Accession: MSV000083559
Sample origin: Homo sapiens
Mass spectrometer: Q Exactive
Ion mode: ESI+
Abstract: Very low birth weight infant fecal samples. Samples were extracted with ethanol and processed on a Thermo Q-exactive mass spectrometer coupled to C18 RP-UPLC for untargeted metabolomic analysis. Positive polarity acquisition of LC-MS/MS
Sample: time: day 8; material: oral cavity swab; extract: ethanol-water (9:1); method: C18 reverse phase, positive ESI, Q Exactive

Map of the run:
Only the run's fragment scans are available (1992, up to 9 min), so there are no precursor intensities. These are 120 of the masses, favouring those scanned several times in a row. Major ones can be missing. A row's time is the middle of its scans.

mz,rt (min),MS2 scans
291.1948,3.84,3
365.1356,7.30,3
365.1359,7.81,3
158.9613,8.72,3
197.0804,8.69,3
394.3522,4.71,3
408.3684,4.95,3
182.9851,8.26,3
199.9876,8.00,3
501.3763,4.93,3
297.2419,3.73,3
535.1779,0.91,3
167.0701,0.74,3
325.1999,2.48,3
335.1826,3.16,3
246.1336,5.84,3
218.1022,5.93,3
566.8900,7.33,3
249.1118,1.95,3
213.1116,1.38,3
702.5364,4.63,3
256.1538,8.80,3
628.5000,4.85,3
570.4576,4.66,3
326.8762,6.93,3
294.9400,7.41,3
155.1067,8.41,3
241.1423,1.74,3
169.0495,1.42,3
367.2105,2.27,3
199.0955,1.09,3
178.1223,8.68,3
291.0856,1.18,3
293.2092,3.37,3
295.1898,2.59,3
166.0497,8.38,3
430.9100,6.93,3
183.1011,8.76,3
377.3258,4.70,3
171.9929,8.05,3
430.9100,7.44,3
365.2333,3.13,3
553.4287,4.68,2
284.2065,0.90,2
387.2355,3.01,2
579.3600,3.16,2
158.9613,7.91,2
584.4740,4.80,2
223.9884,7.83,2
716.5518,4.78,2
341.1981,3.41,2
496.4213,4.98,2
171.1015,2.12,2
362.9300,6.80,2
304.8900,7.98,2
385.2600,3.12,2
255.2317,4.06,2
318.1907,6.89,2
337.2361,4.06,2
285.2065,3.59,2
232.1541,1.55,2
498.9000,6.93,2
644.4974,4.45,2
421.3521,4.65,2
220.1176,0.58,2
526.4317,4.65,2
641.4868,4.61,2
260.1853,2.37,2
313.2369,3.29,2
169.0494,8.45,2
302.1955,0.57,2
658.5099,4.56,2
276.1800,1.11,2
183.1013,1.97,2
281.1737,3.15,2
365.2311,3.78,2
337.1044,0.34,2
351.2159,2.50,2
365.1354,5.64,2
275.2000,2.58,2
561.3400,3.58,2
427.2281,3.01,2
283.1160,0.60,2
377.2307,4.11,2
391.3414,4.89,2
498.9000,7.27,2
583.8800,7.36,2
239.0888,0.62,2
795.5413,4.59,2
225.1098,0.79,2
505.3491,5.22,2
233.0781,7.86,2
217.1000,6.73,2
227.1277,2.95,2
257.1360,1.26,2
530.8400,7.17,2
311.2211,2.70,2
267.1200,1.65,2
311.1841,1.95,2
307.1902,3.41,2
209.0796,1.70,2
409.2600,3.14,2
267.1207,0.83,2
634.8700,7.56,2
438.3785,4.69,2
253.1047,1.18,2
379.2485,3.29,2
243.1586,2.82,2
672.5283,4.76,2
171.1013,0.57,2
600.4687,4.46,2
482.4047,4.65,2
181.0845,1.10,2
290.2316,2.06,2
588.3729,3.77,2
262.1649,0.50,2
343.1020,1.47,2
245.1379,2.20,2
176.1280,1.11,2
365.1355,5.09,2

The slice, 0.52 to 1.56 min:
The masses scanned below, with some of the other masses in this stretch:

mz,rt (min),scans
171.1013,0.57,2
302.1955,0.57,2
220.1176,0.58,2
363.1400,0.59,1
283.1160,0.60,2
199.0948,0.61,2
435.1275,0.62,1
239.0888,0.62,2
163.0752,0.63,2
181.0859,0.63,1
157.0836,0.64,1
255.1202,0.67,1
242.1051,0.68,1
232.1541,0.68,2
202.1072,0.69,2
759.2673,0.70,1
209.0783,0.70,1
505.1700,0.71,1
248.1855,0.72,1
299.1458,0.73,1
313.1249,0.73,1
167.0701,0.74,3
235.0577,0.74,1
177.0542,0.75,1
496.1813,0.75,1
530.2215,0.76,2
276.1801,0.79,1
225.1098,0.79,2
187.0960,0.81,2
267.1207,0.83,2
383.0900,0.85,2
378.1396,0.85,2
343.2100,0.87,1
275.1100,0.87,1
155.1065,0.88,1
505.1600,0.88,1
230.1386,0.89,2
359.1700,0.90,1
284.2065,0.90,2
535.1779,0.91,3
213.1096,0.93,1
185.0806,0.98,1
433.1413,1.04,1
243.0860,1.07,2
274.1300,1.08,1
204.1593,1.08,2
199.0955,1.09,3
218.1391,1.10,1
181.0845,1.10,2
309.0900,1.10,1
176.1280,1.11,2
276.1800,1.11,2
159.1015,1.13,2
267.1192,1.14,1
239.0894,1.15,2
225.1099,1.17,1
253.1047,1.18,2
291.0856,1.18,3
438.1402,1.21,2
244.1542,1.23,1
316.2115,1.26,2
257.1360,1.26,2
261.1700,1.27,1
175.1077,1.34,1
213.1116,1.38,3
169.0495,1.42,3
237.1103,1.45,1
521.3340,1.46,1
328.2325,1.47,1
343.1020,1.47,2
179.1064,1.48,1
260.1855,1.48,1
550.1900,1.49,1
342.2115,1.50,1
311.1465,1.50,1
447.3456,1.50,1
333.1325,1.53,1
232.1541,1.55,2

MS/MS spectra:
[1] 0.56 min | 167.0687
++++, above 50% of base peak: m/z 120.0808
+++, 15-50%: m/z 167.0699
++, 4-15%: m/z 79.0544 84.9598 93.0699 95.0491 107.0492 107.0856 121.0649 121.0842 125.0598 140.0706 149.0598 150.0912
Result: By mass alone: 93.0699 C7H9+, 79.0544 C6H7+.

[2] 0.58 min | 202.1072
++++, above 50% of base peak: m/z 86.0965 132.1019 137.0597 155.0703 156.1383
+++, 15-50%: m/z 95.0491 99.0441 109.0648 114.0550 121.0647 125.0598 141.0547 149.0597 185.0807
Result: The ion is C9H16NO4+. (p = 1.00).
Annotated peaks: 86.0965 C5H12N+ | 95.0491 C6H7O+ | 99.0441 C5H7O2+ | 109.0648 C7H9O+ (loss of C2H7NO3) | 114.0550 C5H8NO2+ (loss of C4H8O2) | 121.0647 C8H9O+ | 125.0598 C7H9O2+ (loss of C2H7NO2) | 132.1019 C6H14NO2+ (loss of C3H2O2) | 137.0597 C8H9O2+ | 141.0547 C7H9O3+ (loss of C2H7NO) | 149.0597 C9H9O2+ (loss of 2 H2O + NH3) | 155.0703 C8H11O3+ (loss of CH5NO) | 185.0807 C9H13O4+ (loss of NH3)

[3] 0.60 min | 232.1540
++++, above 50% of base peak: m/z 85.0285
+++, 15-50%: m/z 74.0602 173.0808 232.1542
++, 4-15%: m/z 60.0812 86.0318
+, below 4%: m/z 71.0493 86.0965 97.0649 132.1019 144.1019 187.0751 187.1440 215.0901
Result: Fragments are those of a acylcarnitine. Mass fits CAR 4:0, C11H21NO4, as [M+H]+. Branching and the place of the chain on the backbone are not determined.
Annotated peaks: 60.0812 C3H10N+ | 74.0602 C3H8NO+ | 85.0285 C4H5O2+ | 173.0808 C8H13O4+ (loss of C3H9N) | 232.1542 C11H22NO4+ precursor

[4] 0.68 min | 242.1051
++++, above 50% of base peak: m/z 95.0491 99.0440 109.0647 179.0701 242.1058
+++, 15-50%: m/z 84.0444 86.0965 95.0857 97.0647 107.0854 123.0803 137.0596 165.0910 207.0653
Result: By mass alone: 107.0854 C8H11+, 95.0857 C7H11+, 86.0965 C5H12N+, 84.0444 C4H6NO+.

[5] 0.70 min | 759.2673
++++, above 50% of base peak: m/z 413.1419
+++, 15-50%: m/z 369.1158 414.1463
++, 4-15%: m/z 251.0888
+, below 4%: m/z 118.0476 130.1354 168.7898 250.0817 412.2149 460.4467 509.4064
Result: Formula candidates: C38H47O14S+, score 0.11.

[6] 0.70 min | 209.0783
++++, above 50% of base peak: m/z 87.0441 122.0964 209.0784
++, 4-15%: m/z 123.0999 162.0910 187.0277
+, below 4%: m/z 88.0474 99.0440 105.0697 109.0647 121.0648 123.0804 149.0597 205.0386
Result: The ion is C9H14NaO4+. This ion alone may not settle the call.

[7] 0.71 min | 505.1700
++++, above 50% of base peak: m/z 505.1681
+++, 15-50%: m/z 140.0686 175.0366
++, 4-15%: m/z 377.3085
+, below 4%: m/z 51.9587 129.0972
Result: Ion formula probably C23H30NaO11+. A better scan would help confirm this.

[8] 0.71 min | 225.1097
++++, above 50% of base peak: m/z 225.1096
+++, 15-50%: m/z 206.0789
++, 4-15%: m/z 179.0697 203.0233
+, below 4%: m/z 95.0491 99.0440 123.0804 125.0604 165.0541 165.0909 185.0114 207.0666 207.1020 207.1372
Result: Ion formula probably C10H18NaO4+. A better scan would help confirm this.

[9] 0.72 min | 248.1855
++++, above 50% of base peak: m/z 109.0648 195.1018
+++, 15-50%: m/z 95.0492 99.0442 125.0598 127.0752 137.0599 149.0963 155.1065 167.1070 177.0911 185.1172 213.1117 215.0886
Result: C12H26NO4+; most likely C12H22O4 as [M+NH4]+. No structure assigned. A better scan would help confirm this. (p = 0.72).
Annotated peaks: 95.0492 C6H7O+ | 99.0442 C5H7O2+ | 109.0648 C7H9O+ | 125.0598 C7H9O2+ | 127.0752 C7H11O2+ | 155.1065 C9H15O2+ | 167.1070 C10H15O2+ | 185.1172 C10H17O3+

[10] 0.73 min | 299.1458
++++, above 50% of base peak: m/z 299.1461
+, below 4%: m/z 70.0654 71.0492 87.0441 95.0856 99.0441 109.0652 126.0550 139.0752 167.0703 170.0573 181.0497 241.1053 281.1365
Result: Precursor loses H2O to 281.1365. By mass alone: 109.0652 C7H9O+, 95.0856 C7H11+, 87.0441 C4H7O2+, 70.0654 C4H8N+.

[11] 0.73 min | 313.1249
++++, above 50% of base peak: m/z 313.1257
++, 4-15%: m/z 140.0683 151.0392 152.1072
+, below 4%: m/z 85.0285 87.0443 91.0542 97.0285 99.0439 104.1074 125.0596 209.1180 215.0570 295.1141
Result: Ion formula probably C13H22NaO7+. A better scan would help confirm this. (p = 0.63).
Annotated peaks: 85.0285 C4H5O2+ | 87.0443 C4H7O2+ | 91.0542 C7H7+ | 97.0285 C5H5O2+ | 99.0439 C5H7O2+ | 125.0596 C7H9O2+ | 151.0392 C8H7O3+ | 209.1180 C12H17O3+ | 295.1141 C13H20NaO6+ (loss of H2O) | 313.1257 C13H22NaO7+ precursor

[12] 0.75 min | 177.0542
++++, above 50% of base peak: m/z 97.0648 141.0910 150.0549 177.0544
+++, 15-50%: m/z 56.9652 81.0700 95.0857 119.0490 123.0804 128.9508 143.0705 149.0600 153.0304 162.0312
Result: Reads as calcium adduct ion (CaC4H13N2O3+). (p = 0.71)

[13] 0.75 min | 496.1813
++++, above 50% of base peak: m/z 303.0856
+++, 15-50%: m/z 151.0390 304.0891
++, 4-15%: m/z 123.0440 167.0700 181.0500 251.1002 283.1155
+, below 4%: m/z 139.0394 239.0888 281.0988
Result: The ion is C23H30NO11+. (p = 0.98).
Annotated peaks: 123.0440 C7H7O2+ | 151.0390 C8H7O3+ | 167.0700 C9H11O3+ | 181.0500 C9H9O4+ | 303.0856 C16H15O6+

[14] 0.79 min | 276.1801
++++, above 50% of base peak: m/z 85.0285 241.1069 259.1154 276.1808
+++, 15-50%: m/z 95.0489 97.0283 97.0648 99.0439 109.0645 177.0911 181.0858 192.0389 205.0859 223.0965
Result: acylcarnitine; CAR 6:0;O; C13H25NO5; [M+H]+. The places of the oxygens and of any double bond are not determined.
Annotated peaks: 85.0285 C4H5O2+ | 95.0489 C6H7O+ | 97.0283 C5H5O2+ | 97.0648 C6H9O+ | 99.0439 C5H7O2+ | 109.0645 C7H9O+ | 177.0911 C11H13O2+ | 181.0858 C10H13O3+ | 276.1808 C13H26NO5+ precursor

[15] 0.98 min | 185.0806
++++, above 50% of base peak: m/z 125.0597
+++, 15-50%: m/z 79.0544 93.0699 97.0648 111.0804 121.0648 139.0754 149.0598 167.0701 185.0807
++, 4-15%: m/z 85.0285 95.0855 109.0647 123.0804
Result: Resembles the [M+H]+ spectrum of Hydroxyphenyllactic acid (O=C(O)C(O)Cc1ccc(O)cc1, m/z 183.0652); the precursor differs by +H2. So [M+H]+ of C9H12O4. Treat the relationship as a lead only.
Annotated peaks: 79.0544 C6H7+ | 85.0285 C4H5O2+ | 93.0699 C7H9+ (loss of C2H4O4) | 95.0855 C7H11+ (loss of C2H2O4) | 97.0648 C6H9O+ (loss of C3H4O3) | 109.0647 C7H9O+ (loss of C2H4O3) | 111.0804 C7H11O+ (loss of C2H2O3) | 121.0648 C8H9O+ (loss of CH2O2 + H2O) | 125.0597 C7H9O2+ (loss of C2H4O2) | 139.0754 C8H11O2+ (loss of CH2O2) | 149.0598 C9H9O2+ (loss of 2 H2O) | 167.0701 C9H11O3+ (loss of H2O) | 185.0807 C9H13O4+ precursor

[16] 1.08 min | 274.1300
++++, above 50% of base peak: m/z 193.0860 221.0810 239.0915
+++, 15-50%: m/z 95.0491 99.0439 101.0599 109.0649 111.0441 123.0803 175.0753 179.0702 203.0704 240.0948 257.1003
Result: C12H20NO6+; most likely C12H16O6 as [M+NH4]+. No structure assigned. (p = 0.99).
Annotated peaks: 95.0491 C6H7O+ | 99.0439 C5H7O2+ | 101.0599 C5H9O2+ | 109.0649 C7H9O+ | 111.0441 C6H7O2+ | 175.0753 C11H11O2+ | 179.0702 C10H11O3+ | 193.0860 C11H13O3+ | 203.0704 C12H11O3+ | 221.0810 C12H13O4+ (loss of 2 H2O + NH3) | 239.0915 C12H15O5+ (loss of H2O + NH3) | 257.1003 C12H17O6+ (loss of NH3)

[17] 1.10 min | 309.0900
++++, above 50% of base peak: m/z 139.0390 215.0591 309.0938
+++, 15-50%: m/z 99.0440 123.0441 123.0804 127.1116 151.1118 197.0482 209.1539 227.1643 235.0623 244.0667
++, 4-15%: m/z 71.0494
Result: By mass alone: 71.0494 C4H7O+.

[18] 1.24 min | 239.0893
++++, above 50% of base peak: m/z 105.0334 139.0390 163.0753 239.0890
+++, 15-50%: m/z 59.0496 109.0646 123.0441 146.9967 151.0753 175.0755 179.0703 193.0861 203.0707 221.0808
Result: The ion is C10H16NaO5+. This ion alone may not settle the call. (p = 0.97).
Annotated peaks: 59.0496 C3H7O+ | 105.0334 C7H5O+ | 109.0646 C7H9O+ | 123.0441 C7H7O2+ | 139.0390 C7H7O3+ | 151.0753 C9H11O2+ | 163.0753 C10H11O2+ | 179.0703 C10H11O3+ | 239.0890 C10H16NaO5+ precursor

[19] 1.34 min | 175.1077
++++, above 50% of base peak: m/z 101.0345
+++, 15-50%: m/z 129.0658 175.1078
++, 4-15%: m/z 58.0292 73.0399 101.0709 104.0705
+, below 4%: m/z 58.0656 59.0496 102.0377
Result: C7H15N2O3+; most likely C7H14N2O3 as [M+H]+. No structure assigned. (p = 0.86).
Structure candidates for C7H14N2O3 [M+H]+, most likely first: 4,5-diethoxyimidazolidin-2-one, CCOC1NC(=O)NC1OCC: 0.34 | other: 0.66
Annotated peaks: 58.0292 C2H4NO+ | 73.0399 C2H5N2O+ | 101.0345 C3H5N2O2+ (loss of C4H10O) | 101.0709 C4H9N2O+ (loss of C3H6O2) | 104.0705 C4H10NO2+ (loss of C3H5NO) | 129.0658 C5H9N2O2+ (loss of C2H6O) | 175.1078 C7H15N2O3+ precursor

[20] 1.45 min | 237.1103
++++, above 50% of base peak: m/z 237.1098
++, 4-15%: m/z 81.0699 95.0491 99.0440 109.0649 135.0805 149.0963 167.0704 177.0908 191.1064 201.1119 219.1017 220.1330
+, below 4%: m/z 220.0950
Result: By mass alone: 81.0699 C6H9+.

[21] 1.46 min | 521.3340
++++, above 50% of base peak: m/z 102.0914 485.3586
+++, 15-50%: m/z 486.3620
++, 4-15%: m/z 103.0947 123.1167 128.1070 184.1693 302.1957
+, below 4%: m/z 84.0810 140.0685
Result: Precursor loses HCl to 485.3586. By mass alone: 123.1167 C9H15+.

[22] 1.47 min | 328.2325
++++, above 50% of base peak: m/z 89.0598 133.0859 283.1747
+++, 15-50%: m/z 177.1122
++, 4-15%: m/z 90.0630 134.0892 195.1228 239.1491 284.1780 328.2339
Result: Tentatively CCOCCOCCOCCOCCOCCOCCO (C14H30O7, [M+NH4]+). (p = 0.63).
Structure candidates for C14H30O7 [M+NH4]+, most likely first: CCOCCOCCOCCOCCOCCOCCO: 0.63 | other: 0.37
Annotated peaks: 89.0598 C4H9O2+ | 177.1122 C8H17O4+ | 195.1228 C8H19O5+ | 239.1491 C10H23O6+ (loss of C4H11NO) | 283.1747 C12H27O7+ (loss of C2H7N) | 328.2339 C14H34NO7+ precursor

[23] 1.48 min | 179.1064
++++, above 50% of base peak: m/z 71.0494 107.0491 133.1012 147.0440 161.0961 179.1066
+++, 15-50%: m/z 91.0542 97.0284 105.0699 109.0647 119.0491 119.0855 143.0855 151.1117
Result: The ion is C11H15O2+. (p = 1.00).
Annotated peaks: 71.0494 C4H7O+ | 91.0542 C7H7+ (loss of C4H8O2) | 97.0284 C5H5O2+ (loss of C6H10) | 105.0699 C8H9+ (loss of C3H6O2) | 107.0491 C7H7O+ (loss of C4H8O) | 109.0647 C7H9O+ (loss of C4H6O) | 119.0491 C8H7O+ (loss of C3H8O) | 119.0855 C9H11+ (loss of C2H4O2) | 143.0855 C11H11+ (loss of 2 H2O) | 151.1117 C10H15O+ (loss of CO) | 161.0961 C11H13O+ (loss of H2O) | 179.1066 C11H15O2+ precursor

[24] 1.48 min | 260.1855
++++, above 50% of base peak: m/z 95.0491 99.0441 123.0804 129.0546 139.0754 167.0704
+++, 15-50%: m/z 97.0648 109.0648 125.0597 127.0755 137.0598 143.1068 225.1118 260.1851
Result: C13H26NO4+; most likely C13H22O4 as [M+NH4]+. No structure assigned. A better scan would help confirm this. (p = 0.76).
Annotated peaks: 95.0491 C6H7O+ | 97.0648 C6H9O+ | 99.0441 C5H7O2+ | 109.0648 C7H9O+ | 125.0597 C7H9O2+ | 127.0755 C7H11O2+ | 129.0546 C6H9O3+ | 137.0598 C8H9O2+ | 139.0754 C8H11O2+ | 143.1068 C8H15O2+ | 260.1851 C13H26NO4+ precursor

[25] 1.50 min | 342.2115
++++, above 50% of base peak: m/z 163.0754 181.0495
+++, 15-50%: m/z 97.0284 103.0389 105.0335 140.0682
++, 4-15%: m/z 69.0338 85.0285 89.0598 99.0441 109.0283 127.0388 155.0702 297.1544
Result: C14H32NO8+; most likely C14H28O8 as [M+NH4]+. No structure assigned. A better scan would help confirm this. (p = 0.79).
Annotated peaks: 69.0338 C4H5O+ | 85.0285 C4H5O2+ | 89.0598 C4H9O2+ | 97.0284 C5H5O2+ | 99.0441 C5H7O2+ | 103.0389 C4H7O3+ | 105.0335 C7H5O+ | 109.0283 C6H5O2+ | 127.0388 C6H7O3+ | 155.0702 C8H11O3+ | 163.0754 C10H11O2+ | 181.0495 C9H9O4+ | 297.1544 C12H25O8+ (loss of C2H7N)

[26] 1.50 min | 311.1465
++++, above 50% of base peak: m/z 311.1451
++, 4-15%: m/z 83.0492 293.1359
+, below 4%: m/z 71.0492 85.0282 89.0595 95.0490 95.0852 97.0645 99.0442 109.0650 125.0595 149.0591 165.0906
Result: Formula candidates: C11H23N2O8+, score 0.10. Precursor loses H2O to 293.1359. By mass alone: 95.0852 C7H11+, 89.0595 C4H9O2+, 85.0282 C4H5O2+.

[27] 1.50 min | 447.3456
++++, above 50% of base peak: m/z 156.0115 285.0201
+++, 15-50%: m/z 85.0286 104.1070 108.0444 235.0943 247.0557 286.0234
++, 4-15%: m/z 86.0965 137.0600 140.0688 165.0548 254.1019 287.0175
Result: Ion formula probably C28H47O4+. The call may need more than this one scan. Some main peaks are unassigned, so the spectrum may be mixed.

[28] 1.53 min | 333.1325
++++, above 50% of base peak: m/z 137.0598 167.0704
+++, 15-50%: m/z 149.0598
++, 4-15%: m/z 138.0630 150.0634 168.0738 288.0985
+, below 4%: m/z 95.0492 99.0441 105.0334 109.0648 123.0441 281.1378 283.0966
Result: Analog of Epiafzelechin Trimethyl Ether (COc1ccc(C2Oc3cc(OC)cc(OC)c3CC2O)cc1); mass difference +15.9949, +O. That gives C18H20O6 ([M+H]+). The link is tentative.
Annotated peaks: 95.0492 C6H7O+ | 109.0648 C7H9O+ | 123.0441 C7H7O2+ | 137.0598 C8H9O2+ | 167.0704 C9H11O3+

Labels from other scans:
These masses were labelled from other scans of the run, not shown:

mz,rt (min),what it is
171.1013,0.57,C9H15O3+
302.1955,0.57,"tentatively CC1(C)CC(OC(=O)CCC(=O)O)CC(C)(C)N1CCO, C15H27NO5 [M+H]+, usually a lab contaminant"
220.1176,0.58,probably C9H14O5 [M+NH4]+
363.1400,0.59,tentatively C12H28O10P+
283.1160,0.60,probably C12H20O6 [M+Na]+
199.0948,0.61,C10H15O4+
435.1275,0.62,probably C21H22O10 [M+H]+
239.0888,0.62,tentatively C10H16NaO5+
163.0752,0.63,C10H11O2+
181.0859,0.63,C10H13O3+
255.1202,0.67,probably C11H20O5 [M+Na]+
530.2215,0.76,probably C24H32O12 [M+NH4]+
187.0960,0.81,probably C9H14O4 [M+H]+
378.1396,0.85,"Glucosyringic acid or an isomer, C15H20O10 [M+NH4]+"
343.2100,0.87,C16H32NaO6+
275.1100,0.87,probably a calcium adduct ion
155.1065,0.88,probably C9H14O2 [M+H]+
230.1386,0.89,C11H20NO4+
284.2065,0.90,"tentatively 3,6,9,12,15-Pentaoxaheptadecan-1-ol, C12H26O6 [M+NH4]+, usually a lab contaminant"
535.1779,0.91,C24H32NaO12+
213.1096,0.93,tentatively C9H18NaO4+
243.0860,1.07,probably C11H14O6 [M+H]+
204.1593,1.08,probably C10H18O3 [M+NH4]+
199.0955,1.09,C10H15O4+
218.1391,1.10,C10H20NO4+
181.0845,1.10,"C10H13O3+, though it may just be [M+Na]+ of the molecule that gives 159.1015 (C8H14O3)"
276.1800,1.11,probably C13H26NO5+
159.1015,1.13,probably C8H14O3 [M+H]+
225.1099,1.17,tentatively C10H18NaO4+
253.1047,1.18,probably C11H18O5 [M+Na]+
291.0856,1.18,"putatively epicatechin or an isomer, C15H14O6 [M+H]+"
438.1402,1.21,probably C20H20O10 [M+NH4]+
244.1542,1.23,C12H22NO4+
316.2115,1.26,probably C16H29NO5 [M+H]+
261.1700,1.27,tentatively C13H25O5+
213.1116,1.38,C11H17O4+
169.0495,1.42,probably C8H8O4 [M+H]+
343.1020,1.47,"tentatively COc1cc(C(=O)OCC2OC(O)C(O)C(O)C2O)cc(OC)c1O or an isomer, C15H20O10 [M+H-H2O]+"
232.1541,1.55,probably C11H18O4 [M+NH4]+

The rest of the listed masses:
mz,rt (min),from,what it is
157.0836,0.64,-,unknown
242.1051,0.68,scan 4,unknown
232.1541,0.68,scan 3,"CAR 4:0, C11H21NO4 [M+H]+"
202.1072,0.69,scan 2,C9H16NO4+
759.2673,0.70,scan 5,unknown
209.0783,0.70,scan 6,probably C9H14NaO4+
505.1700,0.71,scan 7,tentatively C23H30NaO11+
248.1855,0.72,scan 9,probably C12H22O4 [M+NH4]+
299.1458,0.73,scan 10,unknown
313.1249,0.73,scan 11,tentatively C13H22NaO7+
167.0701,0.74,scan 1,unknown
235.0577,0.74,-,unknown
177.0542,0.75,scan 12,probably a calcium adduct ion
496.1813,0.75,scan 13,C23H30NO11+
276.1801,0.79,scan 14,"CAR 6:0;O, C13H25NO5 [M+H]+"
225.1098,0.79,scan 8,tentatively C10H18NaO4+
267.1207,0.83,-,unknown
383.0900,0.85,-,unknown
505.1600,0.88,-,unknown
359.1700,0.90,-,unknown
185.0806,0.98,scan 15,probably C9H12O4 [M+H]+
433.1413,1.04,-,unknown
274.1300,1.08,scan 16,probably C12H16O6 [M+NH4]+
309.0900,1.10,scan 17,unknown
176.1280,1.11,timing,probably [M+NH4]+ of the molecule that gives 159.1015 (C8H14O3)
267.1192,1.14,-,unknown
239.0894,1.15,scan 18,probably C10H16NaO5+
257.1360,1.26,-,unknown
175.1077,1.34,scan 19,probably C7H14N2O3 [M+H]+
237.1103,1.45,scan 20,unknown
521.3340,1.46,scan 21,unknown
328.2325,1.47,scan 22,"tentatively CCOCCOCCOCCOCCOCCOCCO, C14H30O7 [M+NH4]+, usually a lab contaminant"
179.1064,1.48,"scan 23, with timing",probably [M+H-2H2O]+ of the molecule that gives 232.1541 (C11H18O4)
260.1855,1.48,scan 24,probably C13H22O4 [M+NH4]+
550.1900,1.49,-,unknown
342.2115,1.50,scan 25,probably C14H28O8 [M+NH4]+
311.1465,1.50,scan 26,unknown
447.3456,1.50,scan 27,tentatively C28H47O4+ (the spectrum may be mixed)
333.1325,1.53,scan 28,probably C18H20O6 [M+H]+

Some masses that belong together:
- At 1.13 min, 2 masses probably come from one molecule, C8H14O3: 159.1015 [M+H]+ and 176.1280 [M+NH4]+.
- At 1.55 min, 2 masses probably come from one molecule, C11H18O4: 232.1541 [M+NH4]+ and 179.1064 [M+H-2H2O]+.